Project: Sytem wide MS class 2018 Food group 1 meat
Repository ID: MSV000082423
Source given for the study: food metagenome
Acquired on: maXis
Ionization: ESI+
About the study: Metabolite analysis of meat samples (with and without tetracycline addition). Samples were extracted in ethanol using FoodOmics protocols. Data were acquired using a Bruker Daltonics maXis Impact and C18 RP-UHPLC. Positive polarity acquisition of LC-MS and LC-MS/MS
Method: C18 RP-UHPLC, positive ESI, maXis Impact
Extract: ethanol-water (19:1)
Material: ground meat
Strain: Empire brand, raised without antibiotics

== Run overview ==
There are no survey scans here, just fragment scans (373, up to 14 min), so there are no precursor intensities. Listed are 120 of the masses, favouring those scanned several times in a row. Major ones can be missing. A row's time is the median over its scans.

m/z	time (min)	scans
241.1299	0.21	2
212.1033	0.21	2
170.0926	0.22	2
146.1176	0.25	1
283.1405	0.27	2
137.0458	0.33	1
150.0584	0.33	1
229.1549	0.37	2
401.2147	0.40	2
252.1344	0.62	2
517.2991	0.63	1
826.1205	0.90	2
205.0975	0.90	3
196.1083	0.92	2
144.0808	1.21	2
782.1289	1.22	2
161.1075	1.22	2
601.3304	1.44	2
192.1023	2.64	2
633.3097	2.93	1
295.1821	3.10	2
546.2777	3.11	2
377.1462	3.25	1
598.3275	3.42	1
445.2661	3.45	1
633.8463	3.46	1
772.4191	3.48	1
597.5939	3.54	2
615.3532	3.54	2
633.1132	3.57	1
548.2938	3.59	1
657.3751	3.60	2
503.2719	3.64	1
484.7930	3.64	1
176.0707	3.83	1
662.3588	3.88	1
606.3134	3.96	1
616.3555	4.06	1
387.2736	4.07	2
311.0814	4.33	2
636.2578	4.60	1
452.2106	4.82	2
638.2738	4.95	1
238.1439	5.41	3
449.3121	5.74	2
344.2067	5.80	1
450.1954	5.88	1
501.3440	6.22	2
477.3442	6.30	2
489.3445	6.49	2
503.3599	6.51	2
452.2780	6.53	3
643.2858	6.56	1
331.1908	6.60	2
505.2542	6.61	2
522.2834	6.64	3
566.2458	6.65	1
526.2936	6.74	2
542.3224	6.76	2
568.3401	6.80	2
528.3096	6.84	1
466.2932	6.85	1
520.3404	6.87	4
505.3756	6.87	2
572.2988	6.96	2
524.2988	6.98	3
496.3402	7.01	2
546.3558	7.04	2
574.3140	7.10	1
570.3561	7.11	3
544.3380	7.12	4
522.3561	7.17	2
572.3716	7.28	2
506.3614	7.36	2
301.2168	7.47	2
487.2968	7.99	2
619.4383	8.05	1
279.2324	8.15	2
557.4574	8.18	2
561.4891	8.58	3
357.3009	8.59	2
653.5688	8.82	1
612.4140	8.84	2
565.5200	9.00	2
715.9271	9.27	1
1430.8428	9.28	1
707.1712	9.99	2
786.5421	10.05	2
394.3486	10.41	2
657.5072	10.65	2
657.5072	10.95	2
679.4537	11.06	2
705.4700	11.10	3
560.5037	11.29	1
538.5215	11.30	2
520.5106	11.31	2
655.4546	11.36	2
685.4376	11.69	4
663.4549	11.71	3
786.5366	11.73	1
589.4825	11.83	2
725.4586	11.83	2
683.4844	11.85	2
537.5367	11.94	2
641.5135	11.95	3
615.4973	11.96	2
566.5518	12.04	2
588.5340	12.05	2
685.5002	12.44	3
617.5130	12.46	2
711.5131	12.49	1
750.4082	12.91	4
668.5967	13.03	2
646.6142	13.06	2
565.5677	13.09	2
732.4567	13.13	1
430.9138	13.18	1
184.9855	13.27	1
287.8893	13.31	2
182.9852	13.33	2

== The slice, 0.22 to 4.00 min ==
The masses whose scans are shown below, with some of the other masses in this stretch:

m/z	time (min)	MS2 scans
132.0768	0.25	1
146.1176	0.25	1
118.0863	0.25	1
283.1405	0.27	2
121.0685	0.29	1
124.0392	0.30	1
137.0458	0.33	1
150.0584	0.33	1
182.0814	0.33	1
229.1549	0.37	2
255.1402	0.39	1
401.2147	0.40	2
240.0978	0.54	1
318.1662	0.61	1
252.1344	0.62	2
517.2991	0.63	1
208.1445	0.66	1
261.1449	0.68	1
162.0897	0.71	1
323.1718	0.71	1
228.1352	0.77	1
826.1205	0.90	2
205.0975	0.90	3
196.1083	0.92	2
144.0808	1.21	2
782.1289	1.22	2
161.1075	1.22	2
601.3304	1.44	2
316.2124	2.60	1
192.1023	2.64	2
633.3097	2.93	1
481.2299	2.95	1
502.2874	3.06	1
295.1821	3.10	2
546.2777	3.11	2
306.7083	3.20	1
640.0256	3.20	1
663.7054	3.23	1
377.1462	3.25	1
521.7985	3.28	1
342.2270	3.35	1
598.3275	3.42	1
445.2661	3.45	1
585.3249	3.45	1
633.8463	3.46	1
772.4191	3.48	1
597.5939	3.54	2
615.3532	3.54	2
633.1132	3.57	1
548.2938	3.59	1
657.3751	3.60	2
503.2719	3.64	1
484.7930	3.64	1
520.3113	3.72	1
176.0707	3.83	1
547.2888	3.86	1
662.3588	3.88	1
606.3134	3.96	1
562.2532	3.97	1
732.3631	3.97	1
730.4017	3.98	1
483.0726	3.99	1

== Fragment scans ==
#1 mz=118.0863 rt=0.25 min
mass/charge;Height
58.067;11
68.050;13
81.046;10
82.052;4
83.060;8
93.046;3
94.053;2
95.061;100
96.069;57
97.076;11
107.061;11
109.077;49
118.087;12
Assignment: Not annotated.

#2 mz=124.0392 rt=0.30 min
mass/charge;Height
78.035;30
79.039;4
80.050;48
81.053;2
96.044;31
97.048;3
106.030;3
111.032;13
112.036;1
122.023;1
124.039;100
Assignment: [M+H]+ of C6H5NO2, probably nicotinic acid, O=C(O)c1cccnc1. Class: Pyridines and derivatives.
Fragment ions:
- 78.035: C5H4N+ (loss of CH2O2)
- 80.050: C5H6N+ (loss of CO2)
- 96.044: C5H6NO+ (loss of CO)
- 106.030: C6H4NO+ (loss of H2O)
- 111.032: C5H5NO2+•
- 124.039: precursor
Structure candidates for C6H5NO2 [M+H]+, most likely first:
- nicotinic acid, O=C(O)c1cccnc1, p=0.89
- other, p=0.11

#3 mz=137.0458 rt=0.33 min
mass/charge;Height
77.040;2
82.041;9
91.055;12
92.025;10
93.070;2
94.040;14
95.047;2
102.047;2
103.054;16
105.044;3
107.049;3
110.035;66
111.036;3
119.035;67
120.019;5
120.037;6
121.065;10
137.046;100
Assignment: [M+H]+ of C5H4N4O, probably Hypoxanthine, Oc1ncnc2nc[nH]c12.
Fragment ions:
- 82.041: C3H4N3+ (loss of C2HNO)
- 92.025: C4H2N3+ (loss of CH3NO)
- 94.040: C4H4N3+ (loss of HNCO)
- 110.035: C4H4N3O+ (loss of HCN)
- 119.035: C5H3N4+ (loss of H2O)
- 137.046: precursor
Structure candidates for C5H4N4O [M+H]+, most likely first:
- Hypoxanthine, Oc1ncnc2nc[nH]c12, p=0.82
- Allopurinol, Oc1ncnc2n[nH]cc12, p=0.05
- other, p=0.13

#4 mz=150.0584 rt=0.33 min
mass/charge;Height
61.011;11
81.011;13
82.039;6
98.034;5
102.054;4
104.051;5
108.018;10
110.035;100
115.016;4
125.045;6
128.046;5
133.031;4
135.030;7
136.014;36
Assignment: Ion formula probably C5H12NO2S+. Some main peaks are unassigned, so the spectrum may be mixed.

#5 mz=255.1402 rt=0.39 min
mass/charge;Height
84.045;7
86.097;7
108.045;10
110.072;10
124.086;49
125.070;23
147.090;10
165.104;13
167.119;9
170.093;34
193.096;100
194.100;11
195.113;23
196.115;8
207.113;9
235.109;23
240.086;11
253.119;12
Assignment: By mass alone: 110.072 C5H8N3+.

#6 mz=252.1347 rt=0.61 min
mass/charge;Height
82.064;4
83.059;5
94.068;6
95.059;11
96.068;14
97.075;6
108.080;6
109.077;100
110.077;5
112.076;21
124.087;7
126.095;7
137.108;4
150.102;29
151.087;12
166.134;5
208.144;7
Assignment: Ranked ion formulas (unconfirmed): C12H18N3O3+ 0.53. The first would be C12H17N3O3 as [M+H]+. If C12H18N3O3+: fragment formulas: 208.144 C11H18N3O+, 166.134 C9H16N3+, 151.087 C8H11N2O+, 150.102 C8H12N3+, 124.087 C6H10N3+, 112.076 C6H10NO+, 109.077 C6H9N2+, 108.080 C7H10N+.

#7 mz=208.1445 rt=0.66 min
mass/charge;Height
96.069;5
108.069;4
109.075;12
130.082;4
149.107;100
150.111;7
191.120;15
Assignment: Ranked ion formulas (unconfirmed): C11H18N3O+ 0.83. The first would be C11H17N3O as [M+H]+. If C11H18N3O+: assigned product ions: 149.107 C9H13N2+, 109.075 C6H9N2+.

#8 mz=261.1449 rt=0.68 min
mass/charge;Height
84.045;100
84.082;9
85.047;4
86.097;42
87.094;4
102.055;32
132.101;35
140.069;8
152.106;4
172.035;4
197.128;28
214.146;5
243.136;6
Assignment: Ion C11H21N2O5+, likely [M+H]+ of C11H20N2O5; structure open. Class: Carboxylic acids and derivatives. A better scan would help confirm this.
Fragment ions:
- 84.045: C4H6NO+
- 84.082: C5H10N+
- 86.097: C5H12N+
- 102.055: C4H8NO2+
- 132.101: C6H14NO2+
Structure candidates for C11H20N2O5 [M+H]+, most likely first:
- Glu-Leu, CC(C)CC(NC(=O)C(N)CCC(=O)O)C(=O)O, p=0.11
- gamma-Glu-Ile, CCC(C)C(NC(=O)CCC(N)C(=O)O)C(=O)O, p=0.07
- glutamylisoleucine, CCC(C)C(NC(=O)C(N)CCC(=O)O)C(=O)O, p=0.03
- gamma-Glutamylleucine, CC(C)CC(NC(=O)CCC(N)C(=O)O)C(=O)O, p=0.03
- other, p=0.76

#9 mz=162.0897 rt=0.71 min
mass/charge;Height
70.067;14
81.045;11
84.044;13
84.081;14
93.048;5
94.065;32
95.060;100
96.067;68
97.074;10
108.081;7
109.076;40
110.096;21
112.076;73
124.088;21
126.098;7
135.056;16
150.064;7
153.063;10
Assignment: By mass alone: 112.076 C6H10NO+, 109.076 C6H9N2+, 108.081 C7H10N+, 95.060 C5H7N2+, 94.065 C6H8N+, 84.081 C5H10N+, 84.044 C4H6NO+.

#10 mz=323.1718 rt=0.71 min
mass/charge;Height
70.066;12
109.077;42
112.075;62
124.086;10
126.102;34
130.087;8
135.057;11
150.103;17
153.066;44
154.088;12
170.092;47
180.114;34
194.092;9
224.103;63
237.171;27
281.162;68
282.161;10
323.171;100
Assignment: Ion C15H23N4O4+, likely [M+H]+ of C15H22N4O4; structure open.
Fragment ions:
- 70.066: C4H8N+
- 109.077: C6H9N2+
- 126.102: C6H12N3+
- 130.087: C6H12NO2+
- 135.057: C7H7N2O+
- 150.103: C8H12N3+
- 153.066: C7H9N2O2+
- 170.092: C7H12N3O2+
- 194.092: C9H12N3O2+
- 224.103: C10H14N3O3+ (loss of C5H9NO)
- 237.171: C12H21N4O+ (loss of C3H2O3)
- 281.162: C13H21N4O3+ (loss of C2H2O)
- 323.171: precursor

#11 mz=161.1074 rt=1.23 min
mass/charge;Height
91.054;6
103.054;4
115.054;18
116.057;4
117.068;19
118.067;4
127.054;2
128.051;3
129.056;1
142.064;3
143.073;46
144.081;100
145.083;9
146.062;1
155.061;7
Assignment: [M+H]+ of C10H12N2, probably Tryptamine, NCCc1c[nH]c2ccccc12. Class: Indoles and derivatives.
Fragment ions:
- 91.054: C7H7+ (loss of C3H6N2)
- 103.054: C8H7+ (loss of C2H6N2)
- 115.054: C9H7+ (loss of CH6N2)
- 143.073: C10H9N+•
- 144.081: C10H10N+ (loss of NH3)
Structure candidates for C10H12N2 [M+H]+, most likely first:
- Tryptamine, NCCc1c[nH]c2ccccc12, p=0.83
- other, p=0.17

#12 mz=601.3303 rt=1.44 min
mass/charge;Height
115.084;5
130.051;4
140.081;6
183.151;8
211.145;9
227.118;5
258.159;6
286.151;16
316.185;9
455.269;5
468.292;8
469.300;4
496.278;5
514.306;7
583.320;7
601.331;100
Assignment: Ion C25H45N8O9+, likely [M+H]+ of C25H44N8O9; structure open. Class: Polypeptides. A better scan would help confirm this.
Fragment ions:
- 130.051: C5H8NO3+
- 211.145: C11H19N2O2+
- 227.118: C14H15N2O+
- 316.185: C12H24N6O4+•
- 468.292: C20H42N3O9+
- 496.278: C23H38N5O7+
- 583.320: C25H43N8O8+ (loss of H2O)
- 601.331: precursor

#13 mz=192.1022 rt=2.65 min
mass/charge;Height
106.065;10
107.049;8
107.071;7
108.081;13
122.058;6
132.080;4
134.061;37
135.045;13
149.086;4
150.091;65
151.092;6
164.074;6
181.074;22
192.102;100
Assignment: Composition C11H14NO2+; not identified further. A better scan would help confirm this.
Fragment ions:
- 106.065: C7H8N+ (loss of C4H6O2)
- 107.049: C7H7O+ (loss of C4H7NO)
- 108.081: C7H10N+ (loss of C4H4O2)
- 132.080: C9H10N+ (loss of C2H4O2)
- 134.061: C8H8NO+ (loss of C3H6O)
- 150.091: C9H12NO+ (loss of C2H2O)
- 192.102: precursor

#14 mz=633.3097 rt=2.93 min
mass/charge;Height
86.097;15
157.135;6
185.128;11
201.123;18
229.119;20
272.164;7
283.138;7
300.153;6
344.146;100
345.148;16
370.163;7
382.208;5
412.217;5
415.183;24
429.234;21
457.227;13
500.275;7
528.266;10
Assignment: Ion formula probably C26H45N6O12+.
Fragment ions:
- 86.097: C5H12N+
- 157.135: C8H17N2O+
- 185.128: C9H17N2O2+
- 201.123: C9H17N2O3+
- 283.138: C7H19N6O6+
- 344.146: C14H22N3O7+
- 528.266: C23H38N5O9+

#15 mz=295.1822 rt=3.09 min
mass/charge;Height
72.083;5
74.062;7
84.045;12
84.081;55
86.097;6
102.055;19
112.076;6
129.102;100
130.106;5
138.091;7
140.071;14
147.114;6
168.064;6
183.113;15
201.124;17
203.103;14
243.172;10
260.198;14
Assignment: By mass alone: 138.091 C8H12NO+, 112.076 C6H10NO+, 84.081 C5H10N+, 84.045 C4H6NO+.

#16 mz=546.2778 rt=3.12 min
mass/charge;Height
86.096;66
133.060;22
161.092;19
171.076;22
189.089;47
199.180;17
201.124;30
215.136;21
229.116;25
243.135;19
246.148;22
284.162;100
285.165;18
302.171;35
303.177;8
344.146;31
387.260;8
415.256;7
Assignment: Ion C23H40N5O10+, likely [M+H]+ of C23H39N5O10; structure open. Class: Polypeptides. A better scan would help confirm this.
Fragment ions:
- 86.096: C5H12N+
- 161.092: C6H13N2O3+
- 201.124: C9H17N2O3+
- 229.116: C8H15N5O3+•
- 243.135: C11H19N2O4+
- 284.162: C13H22N3O4+
- 302.171: C13H24N3O5+
- 344.146: C14H22N3O7+
- 387.260: C18H35N4O5+

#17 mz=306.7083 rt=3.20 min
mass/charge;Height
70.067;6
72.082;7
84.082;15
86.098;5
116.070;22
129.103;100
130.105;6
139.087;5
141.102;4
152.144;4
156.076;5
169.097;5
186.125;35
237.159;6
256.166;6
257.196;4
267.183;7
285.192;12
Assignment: No confident match or formula.

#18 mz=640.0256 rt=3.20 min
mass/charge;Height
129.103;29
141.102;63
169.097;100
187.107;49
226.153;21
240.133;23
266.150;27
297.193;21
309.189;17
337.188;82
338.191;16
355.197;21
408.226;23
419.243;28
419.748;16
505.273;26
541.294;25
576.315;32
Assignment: By mass alone: 169.097 C8H13N2O2+, 141.102 C7H13N2O+, 129.103 C6H13N2O+.

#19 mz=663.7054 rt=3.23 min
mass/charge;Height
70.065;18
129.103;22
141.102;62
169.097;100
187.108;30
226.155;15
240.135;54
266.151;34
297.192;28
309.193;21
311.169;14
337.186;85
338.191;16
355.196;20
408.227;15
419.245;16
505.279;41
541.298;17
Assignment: By mass alone: 129.103 C6H13N2O+, 70.065 C4H8N+.

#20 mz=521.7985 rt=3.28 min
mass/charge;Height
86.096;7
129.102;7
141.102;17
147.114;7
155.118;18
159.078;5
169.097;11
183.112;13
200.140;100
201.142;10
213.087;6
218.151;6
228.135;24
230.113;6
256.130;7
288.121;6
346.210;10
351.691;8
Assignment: By mass alone: 155.118 C8H15N2O+, 129.102 C6H13N2O+.

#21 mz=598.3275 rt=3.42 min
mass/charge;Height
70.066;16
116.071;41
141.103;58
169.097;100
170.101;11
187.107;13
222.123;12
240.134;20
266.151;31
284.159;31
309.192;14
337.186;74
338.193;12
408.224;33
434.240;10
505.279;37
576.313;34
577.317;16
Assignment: By mass alone: 141.103 C7H13N2O+, 116.071 C5H10NO2+.

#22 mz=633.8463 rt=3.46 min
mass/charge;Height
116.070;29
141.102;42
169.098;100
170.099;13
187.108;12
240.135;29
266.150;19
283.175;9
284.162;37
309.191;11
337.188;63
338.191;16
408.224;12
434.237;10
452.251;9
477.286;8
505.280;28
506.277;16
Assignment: By mass alone: 169.098 C8H13N2O2+.

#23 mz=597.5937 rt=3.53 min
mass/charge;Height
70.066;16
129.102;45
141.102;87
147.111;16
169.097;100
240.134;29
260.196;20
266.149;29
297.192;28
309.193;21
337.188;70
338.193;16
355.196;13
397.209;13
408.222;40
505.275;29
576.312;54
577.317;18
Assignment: By mass alone: 70.066 C4H8N+.

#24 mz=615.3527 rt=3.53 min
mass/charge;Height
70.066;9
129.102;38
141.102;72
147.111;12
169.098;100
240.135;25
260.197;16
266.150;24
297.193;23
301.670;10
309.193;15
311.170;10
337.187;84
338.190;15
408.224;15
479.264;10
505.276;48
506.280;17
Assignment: By mass alone: 169.098 C8H13N2O2+.

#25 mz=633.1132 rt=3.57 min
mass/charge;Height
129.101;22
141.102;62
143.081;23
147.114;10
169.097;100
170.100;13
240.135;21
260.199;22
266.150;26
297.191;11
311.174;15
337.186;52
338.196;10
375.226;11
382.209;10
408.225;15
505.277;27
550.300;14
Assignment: By mass alone: 169.097 C8H13N2O2+, 143.081 C6H11N2O2+.

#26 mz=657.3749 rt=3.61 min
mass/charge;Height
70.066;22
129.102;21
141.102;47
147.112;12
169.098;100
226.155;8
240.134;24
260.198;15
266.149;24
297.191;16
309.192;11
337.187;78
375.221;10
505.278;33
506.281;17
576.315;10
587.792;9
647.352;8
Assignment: By mass alone: 169.098 C8H13N2O2+, 70.066 C4H8N+.

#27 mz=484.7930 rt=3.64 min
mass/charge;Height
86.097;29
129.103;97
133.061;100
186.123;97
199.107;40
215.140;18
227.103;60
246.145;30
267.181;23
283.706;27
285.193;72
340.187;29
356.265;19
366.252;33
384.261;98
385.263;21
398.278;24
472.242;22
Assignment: By mass alone: 129.103 C6H13N2O+.

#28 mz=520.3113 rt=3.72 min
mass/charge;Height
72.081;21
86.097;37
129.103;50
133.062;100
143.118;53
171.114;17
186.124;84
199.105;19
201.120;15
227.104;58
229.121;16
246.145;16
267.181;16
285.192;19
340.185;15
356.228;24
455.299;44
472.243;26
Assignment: Ion formula probably C25H46NO10+. The call may need more than this one scan. Some main peaks are unassigned, so the spectrum may be mixed.

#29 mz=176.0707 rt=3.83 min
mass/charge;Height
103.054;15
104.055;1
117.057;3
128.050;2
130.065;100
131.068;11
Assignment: [M+H]+ of C10H9NO2; best candidate, uncertain: Indole-3-acetic acid, O=C(O)Cc1c[nH]c2ccccc12. Class: Indoles and derivatives.
Fragment ions:
- 103.054: C8H7+ (loss of C2H3NO2)
- 130.065: C9H8N+ (loss of CH2O2)
Structure candidates for C10H9NO2 [M+H]+, most likely first:
- Indole-3-acetic acid, O=C(O)Cc1c[nH]c2ccccc12, p=0.55
- other, p=0.45

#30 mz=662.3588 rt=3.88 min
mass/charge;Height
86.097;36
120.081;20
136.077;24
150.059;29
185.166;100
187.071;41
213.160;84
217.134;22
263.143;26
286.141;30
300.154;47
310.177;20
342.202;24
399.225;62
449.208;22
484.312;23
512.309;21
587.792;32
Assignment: By mass alone: 136.077 C8H10NO+, 120.081 C8H10N+, 86.097 C5H12N+.

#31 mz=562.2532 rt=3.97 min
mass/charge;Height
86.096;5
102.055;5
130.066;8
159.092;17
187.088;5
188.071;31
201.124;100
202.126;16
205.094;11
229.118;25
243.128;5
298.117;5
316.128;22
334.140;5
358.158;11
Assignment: By mass alone: 159.092 C10H11N2+, 130.066 C9H8N+.

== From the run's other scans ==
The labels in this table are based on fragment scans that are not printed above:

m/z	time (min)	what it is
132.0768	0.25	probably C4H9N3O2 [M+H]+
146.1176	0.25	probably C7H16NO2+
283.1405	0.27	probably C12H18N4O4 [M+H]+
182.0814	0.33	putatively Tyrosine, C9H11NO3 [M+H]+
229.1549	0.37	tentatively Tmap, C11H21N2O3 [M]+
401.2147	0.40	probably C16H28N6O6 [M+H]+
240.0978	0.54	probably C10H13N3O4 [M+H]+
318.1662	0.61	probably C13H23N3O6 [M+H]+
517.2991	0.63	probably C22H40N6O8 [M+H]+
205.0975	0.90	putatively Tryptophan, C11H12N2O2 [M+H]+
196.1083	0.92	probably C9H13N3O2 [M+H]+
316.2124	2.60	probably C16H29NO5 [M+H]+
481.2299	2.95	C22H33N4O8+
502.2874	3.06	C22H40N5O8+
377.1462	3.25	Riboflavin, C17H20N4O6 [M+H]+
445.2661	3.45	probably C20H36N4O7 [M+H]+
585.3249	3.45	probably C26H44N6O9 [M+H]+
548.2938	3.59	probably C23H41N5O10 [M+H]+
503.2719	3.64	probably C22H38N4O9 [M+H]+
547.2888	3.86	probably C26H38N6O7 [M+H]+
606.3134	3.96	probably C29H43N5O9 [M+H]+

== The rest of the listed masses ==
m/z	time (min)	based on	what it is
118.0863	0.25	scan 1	unknown
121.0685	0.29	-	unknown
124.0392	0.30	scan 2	likely nicotinic acid, C6H5NO2 [M+H]+
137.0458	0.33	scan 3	likely Hypoxanthine, C5H4N4O [M+H]+
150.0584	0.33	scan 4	tentatively C5H12NO2S+ (the spectrum may be mixed)
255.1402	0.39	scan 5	unknown
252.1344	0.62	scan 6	unknown
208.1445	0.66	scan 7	unknown
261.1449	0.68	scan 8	probably C11H20N2O5 [M+H]+
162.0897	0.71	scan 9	unknown
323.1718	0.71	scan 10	probably C15H22N4O4 [M+H]+
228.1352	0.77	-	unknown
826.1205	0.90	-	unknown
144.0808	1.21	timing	probably [M+H-NH3]+ of the molecule that gives 161.1075 (likely Tryptamine)
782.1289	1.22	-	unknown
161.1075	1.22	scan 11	likely Tryptamine, C10H12N2 [M+H]+
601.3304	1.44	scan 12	probably C25H44N8O9 [M+H]+
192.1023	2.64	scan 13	probably C11H14NO2+
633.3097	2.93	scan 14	tentatively C26H45N6O12+
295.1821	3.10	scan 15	unknown
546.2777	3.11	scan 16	probably C23H39N5O10 [M+H]+
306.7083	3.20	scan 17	unknown
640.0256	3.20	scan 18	unknown
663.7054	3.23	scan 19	unknown
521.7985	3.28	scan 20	unknown
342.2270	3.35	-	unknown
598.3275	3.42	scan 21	unknown
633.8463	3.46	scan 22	unknown
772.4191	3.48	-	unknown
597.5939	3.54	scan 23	unknown
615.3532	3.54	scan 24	unknown
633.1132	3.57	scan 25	unknown
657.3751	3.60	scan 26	unknown
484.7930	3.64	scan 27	unknown
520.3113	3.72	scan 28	tentatively C25H46NO10+ (the spectrum may be mixed)
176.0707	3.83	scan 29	tentatively Indole-3-acetic acid, C10H9NO2 [M+H]+
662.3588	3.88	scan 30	unknown
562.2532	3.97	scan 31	unknown
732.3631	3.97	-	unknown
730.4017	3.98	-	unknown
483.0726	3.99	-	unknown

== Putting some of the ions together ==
- At 1.22 min, 2 masses probably come from one molecule, likely Tryptamine (C10H12N2): 161.1075 [M+H]+ and 144.0808 [M+H-NH3]+.